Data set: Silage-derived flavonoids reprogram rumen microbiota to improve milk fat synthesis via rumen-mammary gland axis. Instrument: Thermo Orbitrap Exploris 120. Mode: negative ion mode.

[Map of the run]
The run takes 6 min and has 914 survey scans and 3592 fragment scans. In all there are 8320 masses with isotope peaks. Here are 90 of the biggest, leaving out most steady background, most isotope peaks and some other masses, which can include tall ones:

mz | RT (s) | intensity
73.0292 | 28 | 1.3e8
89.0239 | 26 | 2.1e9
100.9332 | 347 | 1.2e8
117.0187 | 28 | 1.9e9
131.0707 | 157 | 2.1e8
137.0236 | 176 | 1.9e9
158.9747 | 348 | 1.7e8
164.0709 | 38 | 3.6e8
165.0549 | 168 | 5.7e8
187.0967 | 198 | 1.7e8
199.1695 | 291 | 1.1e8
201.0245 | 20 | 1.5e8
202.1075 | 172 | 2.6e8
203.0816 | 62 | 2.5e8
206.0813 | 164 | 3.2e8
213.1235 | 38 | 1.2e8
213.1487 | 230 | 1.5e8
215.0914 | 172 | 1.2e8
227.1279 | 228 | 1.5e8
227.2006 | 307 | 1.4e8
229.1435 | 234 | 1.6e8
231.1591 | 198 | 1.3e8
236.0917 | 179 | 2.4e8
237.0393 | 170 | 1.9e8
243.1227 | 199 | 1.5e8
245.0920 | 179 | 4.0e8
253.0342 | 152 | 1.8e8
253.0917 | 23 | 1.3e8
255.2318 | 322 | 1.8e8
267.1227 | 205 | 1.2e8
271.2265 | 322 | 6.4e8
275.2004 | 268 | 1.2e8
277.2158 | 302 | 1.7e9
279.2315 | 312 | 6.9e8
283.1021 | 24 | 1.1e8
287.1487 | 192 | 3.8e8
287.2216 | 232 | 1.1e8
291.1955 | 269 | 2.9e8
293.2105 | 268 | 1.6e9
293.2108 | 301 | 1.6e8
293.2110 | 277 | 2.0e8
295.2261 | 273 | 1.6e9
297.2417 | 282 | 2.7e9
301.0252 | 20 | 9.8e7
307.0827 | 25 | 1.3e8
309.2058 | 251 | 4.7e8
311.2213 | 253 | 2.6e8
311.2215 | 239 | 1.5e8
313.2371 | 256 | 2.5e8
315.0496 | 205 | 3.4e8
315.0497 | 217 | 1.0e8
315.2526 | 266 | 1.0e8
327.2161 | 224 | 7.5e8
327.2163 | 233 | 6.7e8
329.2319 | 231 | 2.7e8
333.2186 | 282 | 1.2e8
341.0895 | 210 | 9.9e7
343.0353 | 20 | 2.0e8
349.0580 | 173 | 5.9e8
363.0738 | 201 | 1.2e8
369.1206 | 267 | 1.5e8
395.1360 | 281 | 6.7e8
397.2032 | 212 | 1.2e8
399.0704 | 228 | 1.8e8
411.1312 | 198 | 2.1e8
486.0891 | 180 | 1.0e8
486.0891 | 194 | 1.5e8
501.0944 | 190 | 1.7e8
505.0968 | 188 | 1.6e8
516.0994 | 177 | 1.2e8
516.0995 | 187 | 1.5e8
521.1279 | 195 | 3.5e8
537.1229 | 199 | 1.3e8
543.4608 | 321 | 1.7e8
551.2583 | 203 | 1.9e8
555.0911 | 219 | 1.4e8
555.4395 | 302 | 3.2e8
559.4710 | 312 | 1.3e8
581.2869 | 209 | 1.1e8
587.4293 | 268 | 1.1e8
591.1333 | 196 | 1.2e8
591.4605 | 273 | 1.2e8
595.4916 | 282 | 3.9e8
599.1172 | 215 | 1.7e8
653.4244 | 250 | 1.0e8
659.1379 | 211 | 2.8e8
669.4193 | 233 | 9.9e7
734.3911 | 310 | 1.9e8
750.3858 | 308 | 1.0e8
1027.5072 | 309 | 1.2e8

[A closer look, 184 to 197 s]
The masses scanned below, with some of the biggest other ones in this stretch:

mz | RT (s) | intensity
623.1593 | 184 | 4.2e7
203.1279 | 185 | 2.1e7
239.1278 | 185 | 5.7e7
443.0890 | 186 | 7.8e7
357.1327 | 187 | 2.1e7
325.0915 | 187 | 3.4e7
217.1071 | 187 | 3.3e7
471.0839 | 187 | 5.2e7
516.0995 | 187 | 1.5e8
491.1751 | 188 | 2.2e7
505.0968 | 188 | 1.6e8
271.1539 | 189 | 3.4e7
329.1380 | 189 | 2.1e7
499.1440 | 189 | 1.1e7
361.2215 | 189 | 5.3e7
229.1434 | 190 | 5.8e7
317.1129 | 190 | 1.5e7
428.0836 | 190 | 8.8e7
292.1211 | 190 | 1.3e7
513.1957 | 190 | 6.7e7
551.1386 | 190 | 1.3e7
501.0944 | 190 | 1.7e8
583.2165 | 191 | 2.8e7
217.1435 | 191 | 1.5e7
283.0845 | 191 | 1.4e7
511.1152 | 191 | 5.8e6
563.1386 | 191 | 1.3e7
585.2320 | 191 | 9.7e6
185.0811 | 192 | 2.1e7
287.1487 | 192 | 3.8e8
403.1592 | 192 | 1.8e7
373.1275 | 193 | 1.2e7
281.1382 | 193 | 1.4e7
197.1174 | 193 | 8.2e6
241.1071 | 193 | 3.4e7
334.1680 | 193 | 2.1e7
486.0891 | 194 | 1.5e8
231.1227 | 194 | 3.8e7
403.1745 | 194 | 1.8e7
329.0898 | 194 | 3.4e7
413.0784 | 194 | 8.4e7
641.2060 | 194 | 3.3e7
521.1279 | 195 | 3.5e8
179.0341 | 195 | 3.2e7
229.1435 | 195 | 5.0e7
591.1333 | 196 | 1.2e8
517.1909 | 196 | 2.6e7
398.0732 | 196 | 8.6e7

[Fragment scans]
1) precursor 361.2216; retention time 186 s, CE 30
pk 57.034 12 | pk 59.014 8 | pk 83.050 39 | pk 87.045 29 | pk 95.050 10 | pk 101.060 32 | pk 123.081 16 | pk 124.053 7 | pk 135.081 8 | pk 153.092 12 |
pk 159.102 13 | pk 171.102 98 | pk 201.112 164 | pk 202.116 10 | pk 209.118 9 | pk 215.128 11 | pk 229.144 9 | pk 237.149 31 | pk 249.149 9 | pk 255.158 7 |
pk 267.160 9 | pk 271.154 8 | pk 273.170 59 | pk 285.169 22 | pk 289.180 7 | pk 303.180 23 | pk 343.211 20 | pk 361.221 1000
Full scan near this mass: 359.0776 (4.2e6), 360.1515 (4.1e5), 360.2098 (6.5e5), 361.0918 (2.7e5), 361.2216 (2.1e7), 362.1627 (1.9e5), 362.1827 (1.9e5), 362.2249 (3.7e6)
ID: Likely formula C18H34O7 ([M-H]-, ion C18H33O7-).
Fragment ions: 57.034 C3H5O-; 59.014 C2H3O2-; 83.050 C5H7O-; 87.045 C4H7O2-; 95.050 C6H7O-; 101.060 C5H9O2-; 123.081 C8H11O-; 135.081 C9H11O-; 153.092 C9H13O2-; 159.102 C8H15O3-; 171.102 C9H15O3-; 201.112 C10H17O4-; 215.128 C11H19O4-; 229.144 C12H21O4-; 249.149 C15H21O3-; 255.158 C14H23O4-; 267.160 C15H23O4-; 271.154 C14H23O5- loss of C4H10O2; 273.170 C14H25O5- loss of C4H8O2; 285.169 C15H25O5- loss of C3H8O2; 289.180 C18H25O3-; 303.180 C15H27O6- loss of C3H6O; 343.211 C18H31O6- loss of H2O; 361.221 precursor

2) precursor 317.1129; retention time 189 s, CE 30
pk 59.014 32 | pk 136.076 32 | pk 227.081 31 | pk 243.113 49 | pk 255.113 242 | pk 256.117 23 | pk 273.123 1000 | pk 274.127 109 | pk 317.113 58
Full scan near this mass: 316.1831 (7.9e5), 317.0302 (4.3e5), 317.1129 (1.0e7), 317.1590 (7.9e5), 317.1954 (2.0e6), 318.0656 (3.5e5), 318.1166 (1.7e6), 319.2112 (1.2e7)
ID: Likely formula C16H18N2O5 ([M-H]-, ion C16H17N2O5-).
Fragment ions: 243.113 C14H15N2O2- loss of C2H2O3; 255.113 C15H15N2O2- loss of CH2O3; 273.123 C15H17N2O3- loss of CO2; 317.113 precursor

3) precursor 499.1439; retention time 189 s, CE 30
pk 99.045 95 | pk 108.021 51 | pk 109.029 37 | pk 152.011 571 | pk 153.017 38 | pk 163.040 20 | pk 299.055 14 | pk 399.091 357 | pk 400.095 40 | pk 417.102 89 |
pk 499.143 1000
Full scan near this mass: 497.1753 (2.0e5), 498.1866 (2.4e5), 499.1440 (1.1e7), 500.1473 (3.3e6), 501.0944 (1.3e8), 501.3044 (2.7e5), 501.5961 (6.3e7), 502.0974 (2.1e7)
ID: Likely formula C22H28O13 ([M-H]-, ion C22H27O13-).
Fragment ions: 99.045 C5H7O2-; 109.029 C6H5O2-; 152.011 C7H4O4-•; 399.091 C17H19O11-; 417.102 C17H21O12- loss of C5H6O; 499.143 precursor
Ranked candidates for C22H28O13 [M-H]-: CC=C(C)C(=O)OCC1(O)COC(OC2C(Oc3ccc(O)c(C(=O)O)c3)OCC(O)C2O)C1O (in silico): 0.08; CC(C)=CC(=O)OCC1(O)COC(OC2C(Oc3ccc(O)c(C(=O)O)c3)OCC(O)C2O)C1O (in silico): 0.04; other: 0.88

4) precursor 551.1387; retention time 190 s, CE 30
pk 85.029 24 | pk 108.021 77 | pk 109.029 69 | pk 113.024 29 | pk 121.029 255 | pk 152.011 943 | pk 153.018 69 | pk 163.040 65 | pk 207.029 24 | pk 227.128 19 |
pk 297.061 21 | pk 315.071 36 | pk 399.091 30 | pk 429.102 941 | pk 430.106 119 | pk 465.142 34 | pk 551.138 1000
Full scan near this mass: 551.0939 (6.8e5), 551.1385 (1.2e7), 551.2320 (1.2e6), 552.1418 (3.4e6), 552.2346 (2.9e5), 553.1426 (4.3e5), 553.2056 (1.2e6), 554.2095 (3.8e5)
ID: Composition C25H27O14-; not identified further.
Fragment ions: 109.029 C6H5O2-; 121.029 C7H5O2-; 152.011 C7H4O4-•; 163.040 C9H7O3-; 429.102 C18H21O12-; 551.138 precursor

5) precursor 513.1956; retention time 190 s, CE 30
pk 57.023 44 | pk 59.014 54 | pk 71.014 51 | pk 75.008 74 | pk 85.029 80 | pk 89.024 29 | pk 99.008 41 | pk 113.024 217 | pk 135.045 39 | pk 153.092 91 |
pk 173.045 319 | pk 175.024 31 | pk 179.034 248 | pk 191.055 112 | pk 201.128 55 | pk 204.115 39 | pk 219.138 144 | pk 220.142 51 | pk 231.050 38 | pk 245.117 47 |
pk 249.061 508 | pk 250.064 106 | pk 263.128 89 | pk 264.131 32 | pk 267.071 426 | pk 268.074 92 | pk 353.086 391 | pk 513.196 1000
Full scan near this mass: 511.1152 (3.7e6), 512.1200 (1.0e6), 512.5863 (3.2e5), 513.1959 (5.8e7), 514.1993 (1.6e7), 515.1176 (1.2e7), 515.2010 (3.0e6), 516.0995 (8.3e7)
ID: Likely formula C24H34O12 ([M-H]-, ion C24H33O12-).
Fragment ions: 59.014 C2H3O2-; 71.014 C3H3O2-; 75.008 C2H3O3-; 85.029 C4H5O2-; 89.024 C3H5O3-; 99.008 C4H3O3-; 113.024 C5H5O3-; 135.045 C8H7O2-; 153.092 C9H13O2-; 173.045 C7H9O5-; 175.024 C6H7O6-; 179.034 C9H7O4-; 191.055 C7H11O6-; 201.128 C14H17O-; 219.138 C14H19O2-; 231.050 C9H11O7-; 245.117 C15H17O3-; 249.061 C9H13O8-; 263.128 C15H19O4-; 267.071 C9H15O9-; 353.086 C16H17O9-; 513.196 precursor
Ranked candidates for C24H34O12 [M-H]-: CC(C=CC1(O)C(C)=CC(=O)CC1(C)C)=CC(=O)OCC(O)COC1OC(C(=O)O)C(O)C(O)C1O (in silico): 0.07; CC(C=CC1(O)C(C)=CC(=O)CC1(C)C)=CC(=O)OCC(CO)OC1OC(C(=O)O)C(O)C(O)C1O (in silico): 0.05; other: 0.88

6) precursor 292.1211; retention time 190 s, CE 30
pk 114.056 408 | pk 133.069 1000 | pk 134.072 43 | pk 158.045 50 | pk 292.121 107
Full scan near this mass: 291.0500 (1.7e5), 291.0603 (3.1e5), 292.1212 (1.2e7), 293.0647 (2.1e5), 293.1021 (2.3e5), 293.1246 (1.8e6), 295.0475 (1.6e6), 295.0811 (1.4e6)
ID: Likely formula C12H23NO5S ([M-H]-, ion C12H22NO5S-).
Fragment ions: 114.056 C5H8NO2-; 133.069 C6H13OS-; 158.045 C6H8NO4-; 292.121 precursor

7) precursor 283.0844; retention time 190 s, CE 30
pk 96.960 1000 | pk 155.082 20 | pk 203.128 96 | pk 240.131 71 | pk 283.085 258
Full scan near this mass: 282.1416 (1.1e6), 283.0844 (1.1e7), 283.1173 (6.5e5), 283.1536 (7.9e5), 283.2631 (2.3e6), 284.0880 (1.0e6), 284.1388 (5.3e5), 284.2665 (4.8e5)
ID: Likely formula C10H20O7S ([M-H]-, ion C10H19O7S-).
Fragment ions: 96.960 HO4S-; 203.128 C10H19O4- loss of SO3; 283.085 precursor

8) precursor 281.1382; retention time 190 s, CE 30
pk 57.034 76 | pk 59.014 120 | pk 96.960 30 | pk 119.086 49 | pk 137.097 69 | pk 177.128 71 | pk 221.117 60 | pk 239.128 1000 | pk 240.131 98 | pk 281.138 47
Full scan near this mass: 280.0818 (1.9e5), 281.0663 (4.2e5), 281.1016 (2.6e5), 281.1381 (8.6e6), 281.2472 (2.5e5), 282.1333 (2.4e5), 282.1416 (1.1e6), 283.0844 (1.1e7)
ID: Composition C15H21O5-; not identified further.
Fragment ions: 57.034 C3H5O-; 59.014 C2H3O2-; 119.086 C9H11-; 137.097 C9H13O-; 177.128 C12H17O-; 221.117 C13H17O3- loss of C2H4O2; 239.128 C13H19O4- loss of C2H2O; 281.138 precursor

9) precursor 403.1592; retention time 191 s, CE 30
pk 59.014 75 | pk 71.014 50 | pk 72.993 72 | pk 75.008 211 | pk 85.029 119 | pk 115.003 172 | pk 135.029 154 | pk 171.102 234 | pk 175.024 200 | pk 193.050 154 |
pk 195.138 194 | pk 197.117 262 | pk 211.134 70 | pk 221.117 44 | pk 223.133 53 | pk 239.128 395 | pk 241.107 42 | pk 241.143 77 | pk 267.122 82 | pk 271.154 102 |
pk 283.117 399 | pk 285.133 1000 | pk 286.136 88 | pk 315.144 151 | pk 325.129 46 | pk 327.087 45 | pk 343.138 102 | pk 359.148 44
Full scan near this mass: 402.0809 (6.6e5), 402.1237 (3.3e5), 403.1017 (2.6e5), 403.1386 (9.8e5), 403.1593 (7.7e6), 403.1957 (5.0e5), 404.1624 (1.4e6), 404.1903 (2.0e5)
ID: Composition C18H27O10-; not identified further.
Fragment ions: 59.014 C2H3O2-; 71.014 C3H3O2-; 72.993 C2HO3-; 75.008 C2H3O3-; 85.029 C4H5O2-; 115.003 C4H3O4-; 135.029 C4H7O5-; 171.102 C9H15O3-; 175.024 C6H7O6-; 193.050 C10H9O4-; 195.138 C12H19O2-; 197.117 C11H17O3-; 211.134 C12H19O3-; 221.117 C13H17O3-; 223.133 C13H19O3-; 239.128 C13H19O4-; 241.107 C12H17O5-; 241.143 C13H21O4-; 267.122 C14H19O5-; 271.154 C14H23O5-; 283.117 C14H19O6-; 285.133 C14H21O6-; 315.144 C15H23O7- loss of C3H4O3; 343.138 C16H23O8- loss of C2H4O2

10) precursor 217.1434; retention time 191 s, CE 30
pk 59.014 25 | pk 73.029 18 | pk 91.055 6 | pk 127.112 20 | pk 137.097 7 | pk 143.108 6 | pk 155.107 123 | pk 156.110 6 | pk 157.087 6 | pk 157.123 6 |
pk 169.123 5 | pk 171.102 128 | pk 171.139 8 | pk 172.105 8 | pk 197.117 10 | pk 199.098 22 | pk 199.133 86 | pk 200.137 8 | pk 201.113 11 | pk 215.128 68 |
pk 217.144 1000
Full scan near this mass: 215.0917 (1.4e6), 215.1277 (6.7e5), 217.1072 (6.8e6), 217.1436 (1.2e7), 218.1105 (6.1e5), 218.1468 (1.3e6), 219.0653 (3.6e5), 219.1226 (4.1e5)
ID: Composition C11H21O4-; not identified further.
Fragment ions: 59.014 C2H3O2-; 73.029 C3H5O2-; 91.055 C7H7-; 127.112 C8H15O- loss of C3H6O3; 137.097 C9H13O-; 143.108 C8H15O2- loss of C3H6O2; 155.107 C9H15O2- loss of C2H6O2; 157.087 C8H13O3- loss of C3H8O; 157.123 C9H17O2- loss of C2H4O2; 171.102 C9H15O3- loss of C2H6O; 171.139 C10H19O2- loss of CH2O2; 199.133 C11H19O3- loss of H2O; 201.113 C10H17O4- loss of CH4; 217.144 precursor

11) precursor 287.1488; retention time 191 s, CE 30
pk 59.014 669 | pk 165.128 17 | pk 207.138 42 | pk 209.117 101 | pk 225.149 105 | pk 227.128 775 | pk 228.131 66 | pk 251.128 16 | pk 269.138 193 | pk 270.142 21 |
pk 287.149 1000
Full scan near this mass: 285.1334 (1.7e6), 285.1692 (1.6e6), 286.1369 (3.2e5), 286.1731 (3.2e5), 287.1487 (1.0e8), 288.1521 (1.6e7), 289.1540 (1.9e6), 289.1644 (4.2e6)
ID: Composition C14H23O6-; not identified further.
Fragment ions: 59.014 C2H3O2-; 207.138 C13H19O2- loss of CH4O4; 209.117 C12H17O3- loss of C2H6O3; 225.149 C13H21O3- loss of CH2O3; 227.128 C12H19O4- loss of C2H4O2; 269.138 C14H21O5- loss of H2O; 287.149 precursor

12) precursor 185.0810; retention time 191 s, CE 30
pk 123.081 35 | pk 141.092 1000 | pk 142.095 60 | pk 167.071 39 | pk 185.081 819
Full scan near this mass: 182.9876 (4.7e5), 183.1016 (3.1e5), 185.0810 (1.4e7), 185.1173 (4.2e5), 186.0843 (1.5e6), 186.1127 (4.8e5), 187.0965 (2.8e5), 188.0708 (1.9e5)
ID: Likely formula C9H14O4 ([M-H]-, ion C9H13O4-).
Fragment ions: 141.092 C8H13O2- loss of CO2; 185.081 precursor
Ranked candidates for C9H14O4 [M-H]-: 1,1-Cyclopentanediacetic acid, O=C(O)CC1(CC(=O)O)CCCC1: 0.16; 2-[3-(carboxymethyl)cyclopentyl]acetic acid, O=C(O)CC1CCC(CC(=O)O)C1: 0.03; other: 0.81

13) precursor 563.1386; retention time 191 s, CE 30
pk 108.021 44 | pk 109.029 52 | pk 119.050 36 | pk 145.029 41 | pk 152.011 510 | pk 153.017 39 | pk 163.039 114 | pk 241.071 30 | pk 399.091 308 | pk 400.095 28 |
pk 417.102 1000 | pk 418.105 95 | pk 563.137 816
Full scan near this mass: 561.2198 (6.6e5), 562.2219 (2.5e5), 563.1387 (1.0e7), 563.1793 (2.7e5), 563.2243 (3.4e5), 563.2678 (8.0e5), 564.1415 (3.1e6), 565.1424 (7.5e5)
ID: Likely formula C26H28O14 ([M-H]-, ion C26H27O14-).
Fragment ions: 109.029 C6H5O2-; 145.029 C9H5O2-; 152.011 C7H4O4-•; 163.039 C9H7O3-; 399.091 C17H19O11-; 417.102 C17H21O12-; 563.137 precursor
Ranked candidates for C26H28O14 [M-H]-: O=C(C=Cc1ccc(O)cc1)OCC1(O)COC(OC2C(Oc3ccc(O)c(C(=O)O)c3)OCC(O)C2O)C1O (in silico): 0.19; O=C(C=Cc1ccc(O)cc1)OC1(CO)COC(OC2C(Oc3ccc(O)c(C(=O)O)c3)OCC(O)C2O)C1O (in silico): 0.03; other: 0.78

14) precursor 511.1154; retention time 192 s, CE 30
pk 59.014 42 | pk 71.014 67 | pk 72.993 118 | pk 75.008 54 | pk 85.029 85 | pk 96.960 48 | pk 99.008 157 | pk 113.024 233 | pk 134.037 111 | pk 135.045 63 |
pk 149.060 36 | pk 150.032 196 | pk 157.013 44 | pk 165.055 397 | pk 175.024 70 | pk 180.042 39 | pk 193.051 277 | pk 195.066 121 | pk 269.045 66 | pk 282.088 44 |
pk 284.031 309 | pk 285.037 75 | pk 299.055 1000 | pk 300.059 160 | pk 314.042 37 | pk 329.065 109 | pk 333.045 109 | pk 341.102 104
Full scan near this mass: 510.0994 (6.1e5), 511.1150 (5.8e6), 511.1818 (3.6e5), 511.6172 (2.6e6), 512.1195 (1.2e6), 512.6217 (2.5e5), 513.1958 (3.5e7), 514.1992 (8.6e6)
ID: Low-mass fragments fit 113.024 C5H5O3-, 99.008 C4H3O3-, 85.029 C4H5O2-, 75.008 C2H3O3-, 72.993 C2HO3-, 71.014 C3H3O2-. Candidate ion formulas, none certain: C25H23N2O8S-, score 0.17. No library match.

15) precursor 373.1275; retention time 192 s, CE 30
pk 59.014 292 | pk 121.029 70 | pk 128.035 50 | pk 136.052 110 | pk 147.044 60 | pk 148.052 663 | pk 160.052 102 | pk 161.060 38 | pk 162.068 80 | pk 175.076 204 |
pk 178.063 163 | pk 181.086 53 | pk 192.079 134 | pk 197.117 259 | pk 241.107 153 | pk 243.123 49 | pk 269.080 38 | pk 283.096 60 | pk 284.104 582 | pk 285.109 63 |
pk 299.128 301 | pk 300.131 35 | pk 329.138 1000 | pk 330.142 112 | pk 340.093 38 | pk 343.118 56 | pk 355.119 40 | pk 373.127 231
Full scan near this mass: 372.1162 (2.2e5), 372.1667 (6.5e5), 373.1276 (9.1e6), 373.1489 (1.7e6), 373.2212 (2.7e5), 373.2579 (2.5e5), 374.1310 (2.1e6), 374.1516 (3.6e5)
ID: Composition C20H21O7-; not identified further.
Fragment ions: 59.014 C2H3O2-; 121.029 C7H5O2-; 136.052 C8H8O2-•; 147.044 C9H7O2-; 148.052 C9H8O2-•; 160.052 C10H8O2-•; 175.076 C11H11O2-; 178.063 C10H10O3-•; 181.086 C10H13O3-; 192.079 C11H12O3-•; 241.107 C12H17O5-; 283.096 C17H15O4- loss of C3H6O3; 284.104 C17H16O4-•; 299.128 C18H19O4- loss of C2H2O3; 329.138 C19H21O5- loss of CO2; 343.118 C19H19O6- loss of CH2O; 373.127 precursor

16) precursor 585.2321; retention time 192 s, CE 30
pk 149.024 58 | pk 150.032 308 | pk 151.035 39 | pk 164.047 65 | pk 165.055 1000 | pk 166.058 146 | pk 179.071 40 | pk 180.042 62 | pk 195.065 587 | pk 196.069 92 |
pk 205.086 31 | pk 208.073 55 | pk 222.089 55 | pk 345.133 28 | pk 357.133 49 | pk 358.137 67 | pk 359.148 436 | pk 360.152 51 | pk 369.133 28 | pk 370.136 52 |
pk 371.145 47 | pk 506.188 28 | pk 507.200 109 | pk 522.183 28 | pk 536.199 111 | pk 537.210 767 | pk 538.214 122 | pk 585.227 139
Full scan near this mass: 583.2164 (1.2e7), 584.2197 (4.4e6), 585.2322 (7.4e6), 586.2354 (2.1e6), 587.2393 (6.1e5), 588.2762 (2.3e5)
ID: Likely formula C31H38O11 ([M-H]-, ion C31H37O11-).
Fragment ions: 149.024 C8H5O3-; 150.032 C8H6O3-•; 165.055 C9H9O3-; 179.071 C10H11O3-; 195.065 C10H11O4-; 357.133 C20H21O6-; 359.148 C20H23O6-; 507.200 C29H31O8- loss of C2H6O3; 537.210 C30H33O9- loss of CH4O2; 585.227 precursor

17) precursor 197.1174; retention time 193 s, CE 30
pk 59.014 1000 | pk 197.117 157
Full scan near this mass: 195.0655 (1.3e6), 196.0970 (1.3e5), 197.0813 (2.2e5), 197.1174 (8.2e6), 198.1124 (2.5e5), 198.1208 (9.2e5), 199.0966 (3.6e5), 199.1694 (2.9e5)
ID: Comes out with scan 9, which has this ion among its fragments, so it may be a piece broken off in the ion source. From this scan alone: Composition C11H17O3-; not identified further. May be an in-source fragment.
Fragment ions: 59.014 C2H3O2-; 197.117 precursor

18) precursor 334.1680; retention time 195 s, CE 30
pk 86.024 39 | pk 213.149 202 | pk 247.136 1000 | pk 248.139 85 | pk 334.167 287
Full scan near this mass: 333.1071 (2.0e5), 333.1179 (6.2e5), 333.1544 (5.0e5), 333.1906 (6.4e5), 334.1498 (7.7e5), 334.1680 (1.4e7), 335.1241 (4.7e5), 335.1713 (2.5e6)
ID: Likely formula C15H29NO5S ([M-H]-, ion C15H28NO5S-).
Fragment ions: 213.149 C12H21O3-; 247.136 C12H23O3S- loss of C3H5NO2; 334.167 precursor

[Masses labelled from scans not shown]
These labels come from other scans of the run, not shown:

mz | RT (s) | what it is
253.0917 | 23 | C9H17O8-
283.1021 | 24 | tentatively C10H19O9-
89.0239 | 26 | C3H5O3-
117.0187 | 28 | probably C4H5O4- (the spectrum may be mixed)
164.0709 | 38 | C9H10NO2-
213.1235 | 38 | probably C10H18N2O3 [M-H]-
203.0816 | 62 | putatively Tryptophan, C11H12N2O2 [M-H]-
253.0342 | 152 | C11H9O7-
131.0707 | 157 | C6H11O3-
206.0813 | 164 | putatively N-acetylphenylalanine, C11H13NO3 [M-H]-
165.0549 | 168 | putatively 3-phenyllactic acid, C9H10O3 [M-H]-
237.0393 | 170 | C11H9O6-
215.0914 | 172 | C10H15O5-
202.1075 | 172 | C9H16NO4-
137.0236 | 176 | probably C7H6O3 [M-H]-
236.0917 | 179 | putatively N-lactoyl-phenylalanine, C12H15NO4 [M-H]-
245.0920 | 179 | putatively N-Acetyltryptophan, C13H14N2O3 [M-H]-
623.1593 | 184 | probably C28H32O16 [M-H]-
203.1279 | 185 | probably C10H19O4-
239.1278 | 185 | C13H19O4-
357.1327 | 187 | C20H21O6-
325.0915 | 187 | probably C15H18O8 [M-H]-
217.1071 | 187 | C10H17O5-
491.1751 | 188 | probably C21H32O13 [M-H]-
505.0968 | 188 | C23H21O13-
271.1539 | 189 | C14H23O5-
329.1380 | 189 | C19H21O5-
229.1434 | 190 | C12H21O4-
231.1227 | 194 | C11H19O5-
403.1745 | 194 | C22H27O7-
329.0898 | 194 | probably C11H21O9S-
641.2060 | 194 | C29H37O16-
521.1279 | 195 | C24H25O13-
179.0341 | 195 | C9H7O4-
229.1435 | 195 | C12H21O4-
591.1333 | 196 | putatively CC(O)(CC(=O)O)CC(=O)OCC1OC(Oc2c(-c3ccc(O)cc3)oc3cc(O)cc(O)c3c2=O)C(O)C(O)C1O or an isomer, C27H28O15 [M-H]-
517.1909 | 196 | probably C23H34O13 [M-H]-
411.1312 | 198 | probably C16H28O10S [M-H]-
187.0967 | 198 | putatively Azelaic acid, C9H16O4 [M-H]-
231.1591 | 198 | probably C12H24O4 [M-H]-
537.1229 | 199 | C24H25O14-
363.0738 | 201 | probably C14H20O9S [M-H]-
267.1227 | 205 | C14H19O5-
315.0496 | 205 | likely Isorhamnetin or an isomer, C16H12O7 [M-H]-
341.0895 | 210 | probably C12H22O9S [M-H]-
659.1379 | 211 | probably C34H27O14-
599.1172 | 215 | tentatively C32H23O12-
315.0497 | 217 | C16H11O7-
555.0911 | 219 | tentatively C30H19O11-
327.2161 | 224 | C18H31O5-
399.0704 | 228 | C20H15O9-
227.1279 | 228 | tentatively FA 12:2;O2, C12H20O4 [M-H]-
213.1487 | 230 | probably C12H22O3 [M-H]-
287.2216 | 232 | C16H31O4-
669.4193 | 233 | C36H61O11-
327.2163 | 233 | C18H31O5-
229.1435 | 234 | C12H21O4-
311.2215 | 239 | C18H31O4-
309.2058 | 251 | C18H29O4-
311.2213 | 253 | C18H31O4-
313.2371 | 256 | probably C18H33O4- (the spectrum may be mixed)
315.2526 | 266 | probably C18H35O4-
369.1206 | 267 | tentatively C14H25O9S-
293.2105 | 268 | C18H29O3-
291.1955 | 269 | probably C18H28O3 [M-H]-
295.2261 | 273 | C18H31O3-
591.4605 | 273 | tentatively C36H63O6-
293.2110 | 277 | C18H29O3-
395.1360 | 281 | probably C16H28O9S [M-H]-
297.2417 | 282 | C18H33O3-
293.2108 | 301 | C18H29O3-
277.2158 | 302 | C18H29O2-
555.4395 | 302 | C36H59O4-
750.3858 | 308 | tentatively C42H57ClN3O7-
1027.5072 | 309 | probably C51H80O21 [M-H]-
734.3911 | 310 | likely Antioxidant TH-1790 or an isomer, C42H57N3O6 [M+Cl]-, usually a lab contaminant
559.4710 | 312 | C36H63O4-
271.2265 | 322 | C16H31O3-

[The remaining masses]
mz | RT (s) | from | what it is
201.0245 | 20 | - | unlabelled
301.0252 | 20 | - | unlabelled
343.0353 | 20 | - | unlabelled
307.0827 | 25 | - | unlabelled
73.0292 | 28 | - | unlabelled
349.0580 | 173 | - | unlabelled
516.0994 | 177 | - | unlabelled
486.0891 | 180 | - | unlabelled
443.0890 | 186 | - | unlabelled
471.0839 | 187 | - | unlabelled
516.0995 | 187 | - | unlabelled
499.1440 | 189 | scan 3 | probably C22H28O13 [M-H]-
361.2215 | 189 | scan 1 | probably C18H34O7 [M-H]-
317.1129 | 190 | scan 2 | probably C16H18N2O5 [M-H]-
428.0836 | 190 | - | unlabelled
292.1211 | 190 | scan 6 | probably C12H23NO5S [M-H]-
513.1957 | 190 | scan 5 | probably C24H34O12 [M-H]-
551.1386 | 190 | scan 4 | C25H27O14-
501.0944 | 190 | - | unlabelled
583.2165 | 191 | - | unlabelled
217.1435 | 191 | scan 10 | C11H21O4-
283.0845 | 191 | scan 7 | probably C10H20O7S [M-H]-
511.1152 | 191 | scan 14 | unlabelled
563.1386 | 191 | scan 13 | probably C26H28O14 [M-H]-
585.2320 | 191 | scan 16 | probably C31H38O11 [M-H]-
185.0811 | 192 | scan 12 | probably C9H14O4 [M-H]-
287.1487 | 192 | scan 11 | C14H23O6-
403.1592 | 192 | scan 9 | C18H27O10-
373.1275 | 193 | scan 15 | C20H21O7-
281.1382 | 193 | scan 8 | C15H21O5-
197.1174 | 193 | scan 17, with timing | C11H17O3-, probably an in-source fragment of the molecule that gives 403.1592 (C18H27O10-)
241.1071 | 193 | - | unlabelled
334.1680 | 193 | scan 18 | probably C15H29NO5S [M-H]-
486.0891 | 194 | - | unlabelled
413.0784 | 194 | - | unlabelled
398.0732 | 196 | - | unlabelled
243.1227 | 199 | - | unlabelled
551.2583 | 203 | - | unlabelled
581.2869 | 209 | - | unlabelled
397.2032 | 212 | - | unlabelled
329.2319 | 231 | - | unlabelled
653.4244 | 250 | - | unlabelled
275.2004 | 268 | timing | probably [M-H-H2O]- of the molecule that gives 293.2105 (C18H30O3)
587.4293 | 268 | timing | probably [2M-H]- of the molecule that gives 293.2105 (C18H30O3)
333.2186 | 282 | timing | probably [M+Cl]- of the molecule that gives 297.2417 (C18H34O3)
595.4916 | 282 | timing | probably [2M-H]- of the molecule that gives 297.2417 (C18H34O3)
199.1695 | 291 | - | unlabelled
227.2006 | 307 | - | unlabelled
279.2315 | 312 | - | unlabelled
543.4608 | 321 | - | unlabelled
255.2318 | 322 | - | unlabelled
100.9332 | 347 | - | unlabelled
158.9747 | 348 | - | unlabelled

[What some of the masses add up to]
- At 268 s, 3 masses probably come from one molecule, C18H30O3: 293.2105 [M-H]-, 275.2004 [M-H-H2O]- and 587.4293 [2M-H]-.
- At 282 s, 3 masses probably come from one molecule, C18H34O3: 297.2417 [M-H]-, 333.2186 [M+Cl]- and 595.4916 [2M-H]-.